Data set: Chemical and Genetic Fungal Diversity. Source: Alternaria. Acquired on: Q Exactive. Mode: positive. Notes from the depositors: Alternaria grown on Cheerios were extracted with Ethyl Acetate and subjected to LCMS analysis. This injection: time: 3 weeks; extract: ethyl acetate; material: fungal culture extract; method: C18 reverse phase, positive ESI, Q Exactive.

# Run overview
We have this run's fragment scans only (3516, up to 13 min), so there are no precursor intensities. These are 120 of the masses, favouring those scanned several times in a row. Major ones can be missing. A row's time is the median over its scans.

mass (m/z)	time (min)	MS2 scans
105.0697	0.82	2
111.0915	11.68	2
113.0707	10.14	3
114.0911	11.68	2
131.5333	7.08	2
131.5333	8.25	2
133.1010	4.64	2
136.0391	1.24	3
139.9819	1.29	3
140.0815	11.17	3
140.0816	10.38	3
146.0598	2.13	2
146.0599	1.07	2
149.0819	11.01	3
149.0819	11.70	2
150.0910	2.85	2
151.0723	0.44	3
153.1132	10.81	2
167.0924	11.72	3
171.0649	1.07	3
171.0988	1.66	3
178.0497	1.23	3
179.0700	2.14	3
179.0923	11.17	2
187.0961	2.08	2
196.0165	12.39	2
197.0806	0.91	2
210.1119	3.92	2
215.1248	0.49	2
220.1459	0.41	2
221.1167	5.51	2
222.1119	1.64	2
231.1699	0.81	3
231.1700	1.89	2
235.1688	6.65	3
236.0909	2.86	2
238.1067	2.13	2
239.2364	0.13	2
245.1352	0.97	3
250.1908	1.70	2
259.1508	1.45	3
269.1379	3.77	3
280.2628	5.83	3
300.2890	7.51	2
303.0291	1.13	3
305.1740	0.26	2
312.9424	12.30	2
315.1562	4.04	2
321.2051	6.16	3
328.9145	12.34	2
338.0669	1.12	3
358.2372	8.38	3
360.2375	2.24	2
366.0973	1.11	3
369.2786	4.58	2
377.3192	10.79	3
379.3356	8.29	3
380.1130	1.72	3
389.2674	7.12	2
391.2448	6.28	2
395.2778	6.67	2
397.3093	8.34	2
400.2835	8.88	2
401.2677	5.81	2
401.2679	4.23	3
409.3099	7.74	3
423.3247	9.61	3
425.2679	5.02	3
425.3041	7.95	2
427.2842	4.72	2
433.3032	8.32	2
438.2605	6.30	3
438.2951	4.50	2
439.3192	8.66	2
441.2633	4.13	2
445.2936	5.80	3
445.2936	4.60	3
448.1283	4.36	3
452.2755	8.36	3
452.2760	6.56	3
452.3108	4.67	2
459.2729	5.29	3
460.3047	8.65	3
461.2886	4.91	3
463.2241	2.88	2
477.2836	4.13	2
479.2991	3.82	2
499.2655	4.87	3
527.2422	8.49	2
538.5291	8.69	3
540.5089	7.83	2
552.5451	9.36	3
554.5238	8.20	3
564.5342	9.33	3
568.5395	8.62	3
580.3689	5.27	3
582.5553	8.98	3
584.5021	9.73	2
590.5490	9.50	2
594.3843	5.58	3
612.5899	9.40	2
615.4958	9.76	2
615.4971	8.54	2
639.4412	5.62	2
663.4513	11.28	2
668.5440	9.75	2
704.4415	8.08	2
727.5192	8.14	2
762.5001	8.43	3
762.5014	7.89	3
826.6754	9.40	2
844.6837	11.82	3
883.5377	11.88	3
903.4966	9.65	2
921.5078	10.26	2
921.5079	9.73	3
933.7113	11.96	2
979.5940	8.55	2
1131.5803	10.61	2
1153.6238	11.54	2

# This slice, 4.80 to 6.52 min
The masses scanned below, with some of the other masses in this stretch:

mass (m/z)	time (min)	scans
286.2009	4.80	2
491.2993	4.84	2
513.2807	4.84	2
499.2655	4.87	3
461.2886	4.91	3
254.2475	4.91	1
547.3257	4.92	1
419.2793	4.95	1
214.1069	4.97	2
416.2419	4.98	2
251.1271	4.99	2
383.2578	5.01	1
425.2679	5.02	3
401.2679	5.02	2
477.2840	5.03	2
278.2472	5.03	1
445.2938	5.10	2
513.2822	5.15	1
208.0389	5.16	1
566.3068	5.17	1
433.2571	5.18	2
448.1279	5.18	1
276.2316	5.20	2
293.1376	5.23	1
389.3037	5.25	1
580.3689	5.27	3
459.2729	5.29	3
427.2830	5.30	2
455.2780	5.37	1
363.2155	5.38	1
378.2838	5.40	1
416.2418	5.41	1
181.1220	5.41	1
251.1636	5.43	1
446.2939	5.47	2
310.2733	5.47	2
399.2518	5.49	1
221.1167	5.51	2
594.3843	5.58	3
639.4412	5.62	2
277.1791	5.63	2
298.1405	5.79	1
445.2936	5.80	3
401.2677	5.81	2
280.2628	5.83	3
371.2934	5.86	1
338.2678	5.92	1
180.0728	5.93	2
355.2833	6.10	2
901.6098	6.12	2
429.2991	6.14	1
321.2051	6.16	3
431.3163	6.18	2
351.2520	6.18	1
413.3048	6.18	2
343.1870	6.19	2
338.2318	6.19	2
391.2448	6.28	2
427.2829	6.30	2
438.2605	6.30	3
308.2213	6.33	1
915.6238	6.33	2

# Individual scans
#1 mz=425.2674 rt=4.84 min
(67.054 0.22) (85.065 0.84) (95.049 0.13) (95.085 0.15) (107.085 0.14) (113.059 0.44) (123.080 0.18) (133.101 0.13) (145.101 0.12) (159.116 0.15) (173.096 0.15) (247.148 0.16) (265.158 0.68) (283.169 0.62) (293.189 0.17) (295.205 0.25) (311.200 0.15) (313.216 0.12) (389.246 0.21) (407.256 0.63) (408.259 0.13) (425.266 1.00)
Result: Tentative composition C27H37O4+. Confidence 0.83.
Peak formulas, by exact mass:
m/z 425.266 precursor
m/z 407.256 C27H35O3+ (loss of H2O)
m/z 389.246 C27H33O2+ (loss of 2 H2O)
m/z 313.216 C21H29O2+
m/z 311.200 C21H27O2+
m/z 295.205 C21H27O+
m/z 293.189 C21H25O+
m/z 283.169 C19H23O2+
m/z 265.158 C19H21O+
m/z 247.148 C19H19+
m/z 173.096 C12H13O+
m/z 159.116 C12H15+
m/z 145.101 C11H13+
m/z 133.101 C10H13+
m/z 123.080 C8H11O+
m/z 113.059 C6H9O2+
m/z 107.085 C8H11+
m/z 95.085 C7H11+
m/z 95.049 C6H7O+
m/z 85.065 C5H9O+
m/z 67.054 C5H7+

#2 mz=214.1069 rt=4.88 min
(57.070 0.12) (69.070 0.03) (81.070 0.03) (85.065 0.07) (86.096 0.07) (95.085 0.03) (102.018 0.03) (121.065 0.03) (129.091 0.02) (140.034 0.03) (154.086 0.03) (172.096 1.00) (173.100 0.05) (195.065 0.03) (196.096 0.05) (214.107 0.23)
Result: Ion formula C10H16NO4+; adduct and structure open. Confidence 1.00.
Peak formulas, by exact mass:
m/z 214.107 precursor
m/z 196.096 C10H14NO3+ (loss of H2O)
m/z 172.096 C8H14NO3+ (loss of C2H2O)
m/z 86.096 C5H12N+
m/z 85.065 C5H9O+
m/z 57.070 C4H9+

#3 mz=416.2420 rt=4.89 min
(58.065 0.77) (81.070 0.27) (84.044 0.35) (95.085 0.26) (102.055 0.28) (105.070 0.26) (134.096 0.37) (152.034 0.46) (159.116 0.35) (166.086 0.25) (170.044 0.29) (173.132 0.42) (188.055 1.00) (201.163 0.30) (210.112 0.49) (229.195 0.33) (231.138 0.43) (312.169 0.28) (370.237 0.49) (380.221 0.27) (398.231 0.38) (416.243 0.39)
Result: Ion C24H34NO5+, likely [M+H]+ of C24H33NO5; structure open. Confidence 0.97.
Peak formulas, by exact mass:
m/z 416.243 precursor
m/z 398.231 C24H32NO4+ (loss of H2O)
m/z 380.221 C24H30NO3+ (loss of 2 H2O)
m/z 370.237 C23H32NO3+ (loss of CH2O2)
m/z 231.138 C15H19O2+
m/z 229.195 C17H25+
m/z 210.112 C11H16NO3+
m/z 201.163 C15H21+
m/z 188.055 C7H10NO5+
m/z 173.132 C13H17+
m/z 170.044 C7H8NO4+
m/z 166.086 C9H12NO2+
m/z 159.116 C12H15+
m/z 152.034 C7H6NO3+
m/z 134.096 C9H12N+
m/z 105.070 C8H9+
m/z 102.055 C4H8NO2+
m/z 95.085 C7H11+
m/z 84.044 C4H6NO+
m/z 81.070 C6H9+
m/z 58.065 C3H8N+

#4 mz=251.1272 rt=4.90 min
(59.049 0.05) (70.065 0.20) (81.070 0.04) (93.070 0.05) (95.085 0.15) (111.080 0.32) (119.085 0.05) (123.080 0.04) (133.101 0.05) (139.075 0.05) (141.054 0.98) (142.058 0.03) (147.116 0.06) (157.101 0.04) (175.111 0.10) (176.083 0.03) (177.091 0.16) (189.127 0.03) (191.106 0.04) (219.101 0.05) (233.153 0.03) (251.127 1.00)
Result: Level 4: C14H18O4 | [M+H]+.
Peak formulas, by exact mass:
m/z 251.127 precursor
m/z 219.101 C13H15O3+ (loss of CH4O)
m/z 177.091 C11H13O2+ (loss of C3H6O2)
m/z 175.111 C12H15O+ (loss of C2H4O3)
m/z 147.116 C11H15+
m/z 141.054 C7H9O3+
m/z 139.075 C8H11O2+
m/z 133.101 C10H13+
m/z 123.080 C8H11O+
m/z 119.085 C9H11+
m/z 111.080 C7H11O+
m/z 95.085 C7H11+
m/z 93.070 C7H9+
m/z 59.049 C3H7O+

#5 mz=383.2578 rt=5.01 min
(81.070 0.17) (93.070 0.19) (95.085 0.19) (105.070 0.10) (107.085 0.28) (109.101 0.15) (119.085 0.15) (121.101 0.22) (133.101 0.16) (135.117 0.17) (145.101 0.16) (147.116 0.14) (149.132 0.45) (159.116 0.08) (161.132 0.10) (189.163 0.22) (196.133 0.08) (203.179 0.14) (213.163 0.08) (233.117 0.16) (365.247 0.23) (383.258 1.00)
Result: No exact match. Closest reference: terpestacin, CC1=CCC2(C)C(=O)C(O)=C(C(C)CO)C2CC=C(C)C(O)CCC(C)=CCC1 ([M+H-H2O]+ 385.2737), shifted by -2.0157 (-H2). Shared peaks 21, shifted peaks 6. Ion formula C25H35O3+. The formula is firmer than the structure.
Peak formulas, by exact mass:
m/z 383.258 precursor
m/z 365.247 C25H33O2+ (loss of H2O)
m/z 213.163 C16H21+
m/z 189.163 C14H21+
m/z 161.132 C12H17+
m/z 159.116 C12H15+
m/z 149.132 C11H17+
m/z 147.116 C11H15+
m/z 145.101 C11H13+
m/z 135.117 C10H15+
m/z 133.101 C10H13+
m/z 119.085 C9H11+
m/z 109.101 C8H13+
m/z 107.085 C8H11+
m/z 105.070 C8H9+
m/z 95.085 C7H11+
m/z 93.070 C7H9+
m/z 81.070 C6H9+

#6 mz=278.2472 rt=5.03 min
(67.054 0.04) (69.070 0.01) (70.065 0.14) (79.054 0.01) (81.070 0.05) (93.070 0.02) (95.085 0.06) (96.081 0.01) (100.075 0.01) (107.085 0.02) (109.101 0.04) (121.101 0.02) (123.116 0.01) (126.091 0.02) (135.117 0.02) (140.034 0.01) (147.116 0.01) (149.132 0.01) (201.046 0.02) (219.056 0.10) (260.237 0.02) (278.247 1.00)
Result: Ion formula C18H32NO+; adduct and structure open. Confidence 0.99.
Peak formulas, by exact mass:
m/z 278.247 precursor
m/z 260.237 C18H30N+ (loss of H2O)
m/z 149.132 C11H17+
m/z 147.116 C11H15+
m/z 135.117 C10H15+
m/z 126.091 C7H12NO+
m/z 123.116 C9H15+
m/z 109.101 C8H13+
m/z 107.085 C8H11+
m/z 100.075 C5H10NO+
m/z 96.081 C6H10N+
m/z 95.085 C7H11+
m/z 93.070 C7H9+
m/z 81.070 C6H9+
m/z 79.054 C6H7+
m/z 70.065 C4H8N+
m/z 69.070 C5H9+
m/z 67.054 C5H7+

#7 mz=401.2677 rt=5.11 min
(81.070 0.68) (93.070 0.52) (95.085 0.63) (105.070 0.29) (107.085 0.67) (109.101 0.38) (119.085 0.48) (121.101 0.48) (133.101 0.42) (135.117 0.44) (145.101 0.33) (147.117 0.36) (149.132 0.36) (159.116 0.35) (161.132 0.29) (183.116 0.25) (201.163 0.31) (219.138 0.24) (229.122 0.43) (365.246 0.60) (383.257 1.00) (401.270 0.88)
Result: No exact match. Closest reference: terpestacin, CC1=CCC2(C)C(=O)C(O)=C(C(C)CO)C2CC=C(C)C(O)CCC(C)=CCC1 ([M+H-H2O]+ 385.2737), shifted by +15.9949 (+O). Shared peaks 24, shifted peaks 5. Ion formula C25H37O4+. Suggests an extra oxygen (hydroxylated or oxidized form). The formula is firmer than the structure.
Peak formulas, by exact mass:
m/z 401.270 precursor
m/z 383.257 C25H35O3+ (loss of H2O)
m/z 365.246 C25H33O2+ (loss of 2 H2O)
m/z 229.122 C15H17O2+
m/z 219.138 C14H19O2+
m/z 201.163 C15H21+
m/z 161.132 C12H17+
m/z 159.116 C12H15+
m/z 149.132 C11H17+
m/z 147.117 C11H15+
m/z 145.101 C11H13+
m/z 135.117 C10H15+
m/z 133.101 C10H13+
m/z 119.085 C9H11+
m/z 109.101 C8H13+
m/z 107.085 C8H11+
m/z 105.070 C8H9+
m/z 95.085 C7H11+
m/z 93.070 C7H9+
m/z 81.070 C6H9+

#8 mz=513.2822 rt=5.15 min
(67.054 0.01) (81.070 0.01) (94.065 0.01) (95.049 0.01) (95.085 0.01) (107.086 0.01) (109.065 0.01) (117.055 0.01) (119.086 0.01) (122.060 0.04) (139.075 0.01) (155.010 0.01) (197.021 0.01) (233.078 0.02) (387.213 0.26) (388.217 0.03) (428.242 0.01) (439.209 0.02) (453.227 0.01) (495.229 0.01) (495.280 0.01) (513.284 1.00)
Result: Ion C28H42NaO7+, likely [M+Na]+ of C28H42O7; structure open. Confidence 0.71.
Peak formulas, by exact mass:
m/z 513.284 precursor
m/z 439.209 C24H32NaO6+ (loss of C4H10O)
m/z 387.213 C21H32NaO5+
m/z 233.078 C11H14NaO4+
m/z 117.055 C5H9O3+
m/z 95.085 C7H11+
m/z 81.070 C6H9+
m/z 67.054 C5H7+

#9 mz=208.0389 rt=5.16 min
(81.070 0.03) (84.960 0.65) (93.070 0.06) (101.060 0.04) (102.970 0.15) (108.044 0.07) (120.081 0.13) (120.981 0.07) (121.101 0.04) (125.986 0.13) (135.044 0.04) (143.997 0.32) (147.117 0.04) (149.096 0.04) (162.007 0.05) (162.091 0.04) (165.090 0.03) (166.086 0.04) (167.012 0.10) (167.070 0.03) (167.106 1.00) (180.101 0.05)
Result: Likely calcium adduct ion: CaC7H10N3O2+. Confidence 0.53.

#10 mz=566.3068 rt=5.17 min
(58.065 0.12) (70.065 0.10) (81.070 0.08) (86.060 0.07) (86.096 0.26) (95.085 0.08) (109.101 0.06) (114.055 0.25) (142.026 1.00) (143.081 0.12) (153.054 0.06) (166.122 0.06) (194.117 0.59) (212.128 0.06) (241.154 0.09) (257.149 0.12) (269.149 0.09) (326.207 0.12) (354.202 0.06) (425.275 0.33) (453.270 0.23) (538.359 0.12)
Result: Ion C26H49NO10P+, likely [M+H]+ of C26H48NO10P; structure open. Confidence 0.89.
Peak formulas, by exact mass:
m/z 212.128 C11H18NO3+
m/z 194.117 C11H16NO2+
m/z 166.122 C10H16NO+
m/z 153.054 C8H9O3+
m/z 142.026 C2H9NO4P+
m/z 114.055 C5H8NO2+
m/z 109.101 C8H13+
m/z 95.085 C7H11+
m/z 86.096 C5H12N+
m/z 86.060 C4H8NO+
m/z 81.070 C6H9+
m/z 70.065 C4H8N+
m/z 58.065 C3H8N+

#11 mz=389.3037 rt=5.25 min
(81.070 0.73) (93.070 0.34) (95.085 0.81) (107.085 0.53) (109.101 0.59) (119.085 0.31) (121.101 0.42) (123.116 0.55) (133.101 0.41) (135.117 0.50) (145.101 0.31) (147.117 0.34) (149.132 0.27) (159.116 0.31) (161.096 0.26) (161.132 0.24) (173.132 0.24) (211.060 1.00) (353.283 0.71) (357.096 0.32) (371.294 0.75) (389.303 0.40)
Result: Ion C25H41O3+, likely [M+H]+ of C25H40O3; structure open. Confidence 0.76.
Peak formulas, by exact mass:
m/z 389.303 precursor
m/z 371.294 C25H39O2+ (loss of H2O)
m/z 353.283 C25H37O+ (loss of 2 H2O)
m/z 173.132 C13H17+
m/z 161.132 C12H17+
m/z 161.096 C11H13O+
m/z 159.116 C12H15+
m/z 149.132 C11H17+
m/z 147.117 C11H15+
m/z 145.101 C11H13+
m/z 135.117 C10H15+
m/z 133.101 C10H13+
m/z 123.116 C9H15+
m/z 119.085 C9H11+
m/z 109.101 C8H13+
m/z 107.085 C8H11+
m/z 95.085 C7H11+
m/z 93.070 C7H9+
m/z 81.070 C6H9+

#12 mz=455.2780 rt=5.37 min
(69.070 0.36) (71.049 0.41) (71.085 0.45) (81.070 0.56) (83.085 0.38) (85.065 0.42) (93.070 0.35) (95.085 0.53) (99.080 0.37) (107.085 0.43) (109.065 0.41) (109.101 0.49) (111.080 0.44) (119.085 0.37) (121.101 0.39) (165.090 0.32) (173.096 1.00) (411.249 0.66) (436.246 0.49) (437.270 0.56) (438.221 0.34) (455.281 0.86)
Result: Ion formula C28H39O5+; adduct and structure open. Confidence 0.99.
Peak formulas, by exact mass:
m/z 455.281 precursor
m/z 173.096 C12H13O+
m/z 165.090 C10H13O2+
m/z 119.085 C9H11+
m/z 111.080 C7H11O+
m/z 109.101 C8H13+
m/z 109.065 C7H9O+
m/z 107.085 C8H11+
m/z 99.080 C6H11O+
m/z 95.085 C7H11+
m/z 93.070 C7H9+
m/z 85.065 C5H9O+
m/z 83.085 C6H11+
m/z 81.070 C6H9+
m/z 71.085 C5H11+
m/z 71.049 C4H7O+
m/z 69.070 C5H9+

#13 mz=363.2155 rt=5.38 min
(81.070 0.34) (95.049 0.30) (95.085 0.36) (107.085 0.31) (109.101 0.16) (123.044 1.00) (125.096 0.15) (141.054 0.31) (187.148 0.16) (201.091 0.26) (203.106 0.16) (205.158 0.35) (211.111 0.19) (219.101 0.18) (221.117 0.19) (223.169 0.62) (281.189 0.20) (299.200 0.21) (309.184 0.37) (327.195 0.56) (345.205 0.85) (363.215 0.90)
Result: Ion formula C21H31O5+; adduct and structure open. Confidence 1.00.
Peak formulas, by exact mass:
m/z 363.215 precursor
m/z 345.205 C21H29O4+ (loss of H2O)
m/z 327.195 C21H27O3+ (loss of 2 H2O)
m/z 309.184 C21H25O2+ (loss of 3 H2O)
m/z 299.200 C20H27O2+ (loss of CH2O2 + H2O)
m/z 281.189 C20H25O+
m/z 223.169 C14H23O2+
m/z 221.117 C13H17O3+
m/z 219.101 C13H15O3+
m/z 205.158 C14H21O+
m/z 203.106 C13H15O2+
m/z 201.091 C13H13O2+
m/z 187.148 C14H19+
m/z 141.054 C7H9O3+
m/z 125.096 C8H13O+
m/z 123.044 C7H7O2+
m/z 109.101 C8H13+
m/z 107.085 C8H11+
m/z 95.085 C7H11+
m/z 95.049 C6H7O+
m/z 81.070 C6H9+

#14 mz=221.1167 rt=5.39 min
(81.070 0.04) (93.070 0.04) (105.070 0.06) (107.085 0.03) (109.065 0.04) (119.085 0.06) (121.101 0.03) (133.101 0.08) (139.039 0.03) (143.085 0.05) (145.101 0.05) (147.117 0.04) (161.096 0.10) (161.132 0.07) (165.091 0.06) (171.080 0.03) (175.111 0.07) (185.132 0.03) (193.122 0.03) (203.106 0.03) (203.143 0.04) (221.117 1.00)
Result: Ion formula C13H17O3+; adduct and structure open. Confidence 1.00.
Peak formulas, by exact mass:
m/z 221.117 precursor
m/z 203.106 C13H15O2+ (loss of H2O)
m/z 193.122 C12H17O2+ (loss of CO)
m/z 175.111 C12H15O+ (loss of CH2O2)
m/z 171.080 C12H11O+
m/z 165.091 C10H13O2+ (loss of C3H4O)
m/z 161.096 C11H13O+ (loss of C2H4O2)
m/z 147.117 C11H15+ (loss of C2H2O3)
m/z 145.101 C11H13+ (loss of C2H4O3)
m/z 143.085 C11H11+ (loss of C2H6O3)
m/z 139.039 C7H7O3+ (loss of C6H10)
m/z 133.101 C10H13+ (loss of C3H4O3)
m/z 119.085 C9H11+
m/z 109.065 C7H9O+
m/z 107.085 C8H11+
m/z 105.070 C8H9+
m/z 93.070 C7H9+
m/z 81.070 C6H9+

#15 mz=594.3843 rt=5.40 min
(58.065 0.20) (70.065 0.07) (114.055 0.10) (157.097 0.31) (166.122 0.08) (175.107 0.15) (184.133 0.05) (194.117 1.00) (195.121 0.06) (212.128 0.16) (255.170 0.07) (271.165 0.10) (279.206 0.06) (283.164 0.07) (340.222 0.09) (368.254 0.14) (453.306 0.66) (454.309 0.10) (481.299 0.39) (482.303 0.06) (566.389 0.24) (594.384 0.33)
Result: Ion C30H52N5O7+, likely [M+H]+ of C30H51N5O7; structure open. Confidence 1.00.
Chance of each structure for C30H51N5O7 [M+H]+:
Destruxin B, CCC(C)C1N=C(O)C2CCCN2C(=O)C(CC(C)C)OC(=O)CCN=C(O)C(C)N(C)C(=O)C(C(C)C)N(C)C1=O (0.11)
Bursaphelocide-B, CCC(C)C1N=C(O)C2CCCN2C(=O)C(C(C)CC)OC(=O)CCN=C(O)C(C)N(C)C(=O)C(C(C)C)N(C)C1=O (0.04)
none of these (0.85)
Peak formulas, by exact mass:
m/z 594.384 precursor
m/z 566.389 C29H52N5O6+ (loss of CO)
m/z 453.306 C23H41N4O5+
m/z 368.254 C19H34N3O4+
m/z 340.222 C17H30N3O4+
m/z 283.164 C14H23N2O4+
m/z 279.206 C16H27N2O2+
m/z 271.165 C13H23N2O4+
m/z 255.170 C13H23N2O3+
m/z 212.128 C11H18NO3+
m/z 194.117 C11H16NO2+
m/z 184.133 C10H18NO2+
m/z 175.107 C7H15N2O3+
m/z 166.122 C10H16NO+
m/z 157.097 C7H13N2O2+
m/z 114.055 C5H8NO2+
m/z 70.065 C4H8N+
m/z 58.065 C3H8N+

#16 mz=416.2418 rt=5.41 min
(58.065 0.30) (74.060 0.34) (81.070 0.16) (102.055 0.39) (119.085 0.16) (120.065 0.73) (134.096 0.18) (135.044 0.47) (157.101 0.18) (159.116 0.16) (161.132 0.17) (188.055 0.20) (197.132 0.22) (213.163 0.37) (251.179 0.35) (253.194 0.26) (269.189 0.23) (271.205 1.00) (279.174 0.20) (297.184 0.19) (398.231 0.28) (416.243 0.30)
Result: Ion formula C24H34NO5+; adduct and structure open. Confidence 0.99.
Peak formulas, by exact mass:
m/z 416.243 precursor
m/z 398.231 C24H32NO4+ (loss of H2O)
m/z 297.184 C20H25O2+
m/z 279.174 C20H23O+
m/z 271.205 C19H27O+
m/z 269.189 C19H25O+
m/z 253.194 C19H25+
m/z 251.179 C19H23+
m/z 213.163 C16H21+
m/z 197.132 C15H17+
m/z 188.055 C7H10NO5+
m/z 161.132 C12H17+
m/z 159.116 C12H15+
m/z 157.101 C12H13+
m/z 135.044 C8H7O2+
m/z 134.096 C9H12N+
m/z 120.065 C4H10NO3+
m/z 119.085 C9H11+
m/z 102.055 C4H8NO2+
m/z 81.070 C6H9+
m/z 74.060 C3H8NO+
m/z 58.065 C3H8N+

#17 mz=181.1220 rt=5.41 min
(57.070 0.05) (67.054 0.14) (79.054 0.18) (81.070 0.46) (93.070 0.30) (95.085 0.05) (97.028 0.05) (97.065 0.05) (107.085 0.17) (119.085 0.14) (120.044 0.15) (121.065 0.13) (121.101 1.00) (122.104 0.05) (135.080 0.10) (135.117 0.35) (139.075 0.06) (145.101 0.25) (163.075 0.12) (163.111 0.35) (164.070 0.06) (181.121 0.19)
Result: Ion C11H17O2+, likely [M+H]+ of C11H16O2; structure open. Confidence 0.83.
Peak formulas, by exact mass:
m/z 181.121 precursor
m/z 163.111 C11H15O+ (loss of H2O)
m/z 145.101 C11H13+ (loss of 2 H2O)
m/z 139.075 C8H11O2+ (loss of C3H6)
m/z 135.117 C10H15+ (loss of CH2O2)
m/z 135.080 C9H11O+ (loss of C2H6O)
m/z 121.065 C8H9O+ (loss of C3H8O)
m/z 119.085 C9H11+ (loss of C2H6O2)
m/z 107.085 C8H11+ (loss of C3H6O2)
m/z 97.065 C6H9O+ (loss of C5H8O)
m/z 97.028 C5H5O2+ (loss of C6H12)
m/z 95.085 C7H11+ (loss of C4H6O2)
m/z 93.070 C7H9+ (loss of C4H8O2)
m/z 81.070 C6H9+
m/z 79.054 C6H7+
m/z 67.054 C5H7+
m/z 57.070 C4H9+

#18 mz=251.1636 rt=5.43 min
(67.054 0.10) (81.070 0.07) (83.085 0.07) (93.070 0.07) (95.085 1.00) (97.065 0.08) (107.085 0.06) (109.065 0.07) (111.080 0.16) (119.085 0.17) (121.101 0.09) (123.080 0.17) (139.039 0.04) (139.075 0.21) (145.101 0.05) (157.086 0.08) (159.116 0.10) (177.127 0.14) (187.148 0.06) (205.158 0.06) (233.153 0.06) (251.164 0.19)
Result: Ion C15H23O3+, likely [M+H]+ of C15H22O3; structure open. Confidence 0.78.
Peak formulas, by exact mass:
m/z 251.164 precursor
m/z 233.153 C15H21O2+ (loss of H2O)
m/z 205.158 C14H21O+ (loss of CH2O2)
m/z 187.148 C14H19+ (loss of CH2O2 + H2O)
m/z 177.127 C12H17O+ (loss of C3H6O2)
m/z 159.116 C12H15+ (loss of C3H8O3)
m/z 157.086 C8H13O3+ (loss of C7H10)
m/z 145.101 C11H13+
m/z 139.075 C8H11O2+
m/z 139.039 C7H7O3+
m/z 123.080 C8H11O+
m/z 119.085 C9H11+
m/z 111.080 C7H11O+
m/z 109.065 C7H9O+
m/z 107.085 C8H11+
m/z 97.065 C6H9O+
m/z 95.085 C7H11+
m/z 93.070 C7H9+
m/z 83.085 C6H11+
m/z 81.070 C6H9+
m/z 67.054 C5H7+

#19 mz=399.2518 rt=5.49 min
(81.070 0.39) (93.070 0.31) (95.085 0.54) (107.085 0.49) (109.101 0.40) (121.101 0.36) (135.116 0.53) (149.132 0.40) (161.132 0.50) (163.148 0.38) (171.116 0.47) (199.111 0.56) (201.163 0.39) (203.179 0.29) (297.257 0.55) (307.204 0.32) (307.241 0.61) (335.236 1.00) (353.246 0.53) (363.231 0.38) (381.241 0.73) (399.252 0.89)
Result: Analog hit: terpestacin | CC1=CCC2(C)C(=O)C(O)=C(C(C)CO)C2CC=C(C)C(O)CCC(C)=CCC1 | [M+H-H2O]+ | delta +13.9793 | +O -H2. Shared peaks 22, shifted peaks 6. That gives C25H35O4+. Treat the relationship as a lead only.
Peak formulas, by exact mass:
m/z 399.252 precursor
m/z 381.241 C25H33O3+ (loss of H2O)
m/z 363.231 C25H31O2+ (loss of 2 H2O)
m/z 201.163 C15H21+
m/z 199.111 C14H15O+
m/z 163.148 C12H19+
m/z 161.132 C12H17+
m/z 149.132 C11H17+
m/z 135.116 C10H15+
m/z 109.101 C8H13+
m/z 107.085 C8H11+
m/z 95.085 C7H11+
m/z 93.070 C7H9+
m/z 81.070 C6H9+

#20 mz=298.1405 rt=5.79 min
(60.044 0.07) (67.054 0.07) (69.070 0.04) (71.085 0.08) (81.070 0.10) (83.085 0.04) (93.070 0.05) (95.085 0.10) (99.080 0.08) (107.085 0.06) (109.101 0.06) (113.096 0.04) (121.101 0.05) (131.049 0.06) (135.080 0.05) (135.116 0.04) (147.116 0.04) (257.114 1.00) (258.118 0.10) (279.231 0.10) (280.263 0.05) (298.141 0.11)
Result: Tentative composition C16H21NNaO3+. This ion alone may not settle the call. Confidence 0.51.
Peak formulas, by exact mass:
m/z 298.141 precursor
m/z 257.114 C14H18NaO3+ (loss of C2H3N)
m/z 147.116 C11H15+
m/z 135.080 C9H11O+
m/z 131.049 C9H7O+
m/z 109.101 C8H13+
m/z 107.085 C8H11+
m/z 99.080 C6H11O+
m/z 95.085 C7H11+
m/z 93.070 C7H9+
m/z 81.070 C6H9+
m/z 71.085 C5H11+
m/z 69.070 C5H9+
m/z 67.054 C5H7+
m/z 60.044 C2H6NO+

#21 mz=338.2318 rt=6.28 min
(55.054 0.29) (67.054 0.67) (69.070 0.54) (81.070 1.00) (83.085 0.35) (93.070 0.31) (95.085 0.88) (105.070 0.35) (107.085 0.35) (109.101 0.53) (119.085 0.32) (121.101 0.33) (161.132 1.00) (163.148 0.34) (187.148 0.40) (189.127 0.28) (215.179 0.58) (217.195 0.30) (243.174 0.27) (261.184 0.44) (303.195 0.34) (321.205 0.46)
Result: Ion C19H32NO4+, likely [M+NH4]+ of C19H28O4; structure open. Confidence 0.87.
Peak formulas, by exact mass:
m/z 321.205 C19H29O4+ (loss of NH3)
m/z 303.195 C19H27O3+ (loss of H2O + NH3)
m/z 261.184 C17H25O2+ (loss of C2H7NO2)
m/z 243.174 C17H23O+
m/z 217.195 C16H25+
m/z 215.179 C16H23+
m/z 189.127 C13H17O+
m/z 187.148 C14H19+
m/z 163.148 C12H19+
m/z 161.132 C12H17+
m/z 119.085 C9H11+
m/z 109.101 C8H13+
m/z 107.085 C8H11+
m/z 105.070 C8H9+
m/z 95.085 C7H11+
m/z 93.070 C7H9+
m/z 83.085 C6H11+
m/z 81.070 C6H9+
m/z 69.070 C5H9+
m/z 67.054 C5H7+
m/z 55.054 C4H7+

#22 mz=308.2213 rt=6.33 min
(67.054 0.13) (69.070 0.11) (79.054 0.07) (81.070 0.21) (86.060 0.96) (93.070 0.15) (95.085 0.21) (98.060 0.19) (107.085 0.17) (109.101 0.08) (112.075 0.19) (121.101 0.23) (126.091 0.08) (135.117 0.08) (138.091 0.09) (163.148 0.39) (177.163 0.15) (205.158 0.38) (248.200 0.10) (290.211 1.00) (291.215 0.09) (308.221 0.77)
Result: Level 3: related to FA 14:2;O amide of homoserine lactone, with -O (-15.9949 Da). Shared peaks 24, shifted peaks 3. So [M+H]+ of C18H29NO3. The formula is firmer than the structure.
Peak formulas, by exact mass:
m/z 308.221 precursor
m/z 290.211 C18H28NO2+ (loss of H2O)
m/z 205.158 C14H21O+
m/z 177.163 C13H21+
m/z 163.148 C12H19+
m/z 135.117 C10H15+
m/z 109.101 C8H13+
m/z 107.085 C8H11+
m/z 98.060 C5H8NO+
m/z 95.085 C7H11+
m/z 93.070 C7H9+
m/z 86.060 C4H8NO+
m/z 81.070 C6H9+
m/z 79.054 C6H7+
m/z 69.070 C5H9+
m/z 67.054 C5H7+

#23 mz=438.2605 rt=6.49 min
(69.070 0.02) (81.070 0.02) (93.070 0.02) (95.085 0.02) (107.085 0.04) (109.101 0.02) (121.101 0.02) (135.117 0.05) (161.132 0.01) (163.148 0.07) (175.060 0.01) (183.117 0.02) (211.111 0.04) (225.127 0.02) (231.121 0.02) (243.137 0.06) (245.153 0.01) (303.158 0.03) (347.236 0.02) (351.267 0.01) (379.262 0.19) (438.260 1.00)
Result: Ion C25H37NNaO4+, likely [M+Na]+ of C25H37NO4; structure open. This ion alone may not settle the call. Confidence 0.85.
Peak formulas, by exact mass:
m/z 438.260 precursor
m/z 351.267 C25H35O+ (loss of H2NNaO3)
m/z 347.236 C25H31O+
m/z 303.158 C18H23O4+
m/z 245.153 C16H21O2+
m/z 243.137 C16H19O2+
m/z 225.127 C16H17O+
m/z 211.111 C15H15O+
m/z 183.117 C14H15+
m/z 163.148 C12H19+
m/z 161.132 C12H17+
m/z 135.117 C10H15+
m/z 109.101 C8H13+
m/z 107.085 C8H11+
m/z 95.085 C7H11+
m/z 93.070 C7H9+
m/z 81.070 C6H9+
m/z 69.070 C5H9+

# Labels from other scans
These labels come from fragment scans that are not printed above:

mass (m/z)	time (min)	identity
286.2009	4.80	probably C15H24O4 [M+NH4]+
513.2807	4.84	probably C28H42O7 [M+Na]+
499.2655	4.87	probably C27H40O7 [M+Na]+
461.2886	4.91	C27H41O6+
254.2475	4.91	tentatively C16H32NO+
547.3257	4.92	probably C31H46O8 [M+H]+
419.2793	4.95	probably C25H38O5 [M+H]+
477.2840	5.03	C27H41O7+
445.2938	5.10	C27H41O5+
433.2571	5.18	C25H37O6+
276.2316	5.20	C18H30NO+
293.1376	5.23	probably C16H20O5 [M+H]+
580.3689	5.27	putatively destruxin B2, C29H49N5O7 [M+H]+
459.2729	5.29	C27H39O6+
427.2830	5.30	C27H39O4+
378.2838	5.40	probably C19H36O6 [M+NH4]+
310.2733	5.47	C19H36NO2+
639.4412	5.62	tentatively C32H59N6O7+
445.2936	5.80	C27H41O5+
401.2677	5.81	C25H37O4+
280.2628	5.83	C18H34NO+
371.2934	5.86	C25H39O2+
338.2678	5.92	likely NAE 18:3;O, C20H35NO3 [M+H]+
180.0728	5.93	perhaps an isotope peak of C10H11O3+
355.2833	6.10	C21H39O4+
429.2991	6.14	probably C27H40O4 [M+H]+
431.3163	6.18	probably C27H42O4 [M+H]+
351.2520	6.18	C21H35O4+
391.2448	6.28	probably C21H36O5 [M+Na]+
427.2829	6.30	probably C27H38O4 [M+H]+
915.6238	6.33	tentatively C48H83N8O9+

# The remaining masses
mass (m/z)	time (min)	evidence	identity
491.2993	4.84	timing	probably [M+H]+ of the molecule that gives 513.2807 (C28H42O7)
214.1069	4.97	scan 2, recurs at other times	C10H16NO4+ (perhaps background, or a peak's tail)
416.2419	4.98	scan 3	probably C24H33NO5 [M+H]+
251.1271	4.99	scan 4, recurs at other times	probably C14H18O4 [M+H]+ (perhaps background, or a peak's tail)
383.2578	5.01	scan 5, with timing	probably [M+H-2H2O]+ of the molecule that gives 419.2793 (C25H38O5)
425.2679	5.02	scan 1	tentatively C27H37O4+
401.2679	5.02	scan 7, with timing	probably [M+H-H2O]+ of the molecule that gives 419.2793 (C25H38O5)
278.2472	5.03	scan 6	C18H32NO+
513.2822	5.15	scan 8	probably C28H42O7 [M+Na]+
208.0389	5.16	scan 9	probably a calcium adduct ion
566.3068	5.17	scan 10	probably C26H48NO10P [M+H]+
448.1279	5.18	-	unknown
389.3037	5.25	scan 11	probably C25H40O3 [M+H]+
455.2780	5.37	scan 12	C28H39O5+
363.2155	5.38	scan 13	C21H31O5+
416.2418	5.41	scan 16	C24H34NO5+
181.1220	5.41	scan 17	probably C11H16O2 [M+H]+
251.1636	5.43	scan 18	probably C15H22O3 [M+H]+
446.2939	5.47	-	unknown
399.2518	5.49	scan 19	C25H35O4+
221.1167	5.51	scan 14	C13H17O3+
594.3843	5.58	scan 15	probably C30H51N5O7 [M+H]+
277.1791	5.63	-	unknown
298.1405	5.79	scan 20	tentatively C16H21NNaO3+
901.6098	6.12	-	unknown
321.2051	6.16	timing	probably [M+H]+ of the molecule that gives 338.2318 (C19H28O4)
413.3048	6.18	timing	probably [M+H-H2O]+ of the molecule that gives 431.3163 (C27H42O4)
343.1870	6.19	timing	probably [M+Na]+ of the molecule that gives 338.2318 (C19H28O4)
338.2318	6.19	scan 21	probably C19H28O4 [M+NH4]+
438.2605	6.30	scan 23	probably C25H37NO4 [M+Na]+
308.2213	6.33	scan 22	probably C18H29NO3 [M+H]+

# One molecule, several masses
- At 4.84 min, 2 masses probably come from one molecule, C28H42O7: 513.2807 [M+Na]+ and 491.2993 [M+H]+.
- At 4.95 min, 3 masses probably come from one molecule, C25H38O5: 419.2793 [M+H]+, 401.2679 [M+H-H2O]+ and 383.2578 [M+H-2H2O]+.
- At 6.18 min, 2 masses probably come from one molecule, C27H42O4: 431.3163 [M+H]+ and 413.3048 [M+H-H2O]+.
- At 6.19 min, 3 masses probably come from one molecule, C19H28O4: 338.2318 [M+NH4]+, 321.2051 [M+H]+ and 343.1870 [M+Na]+.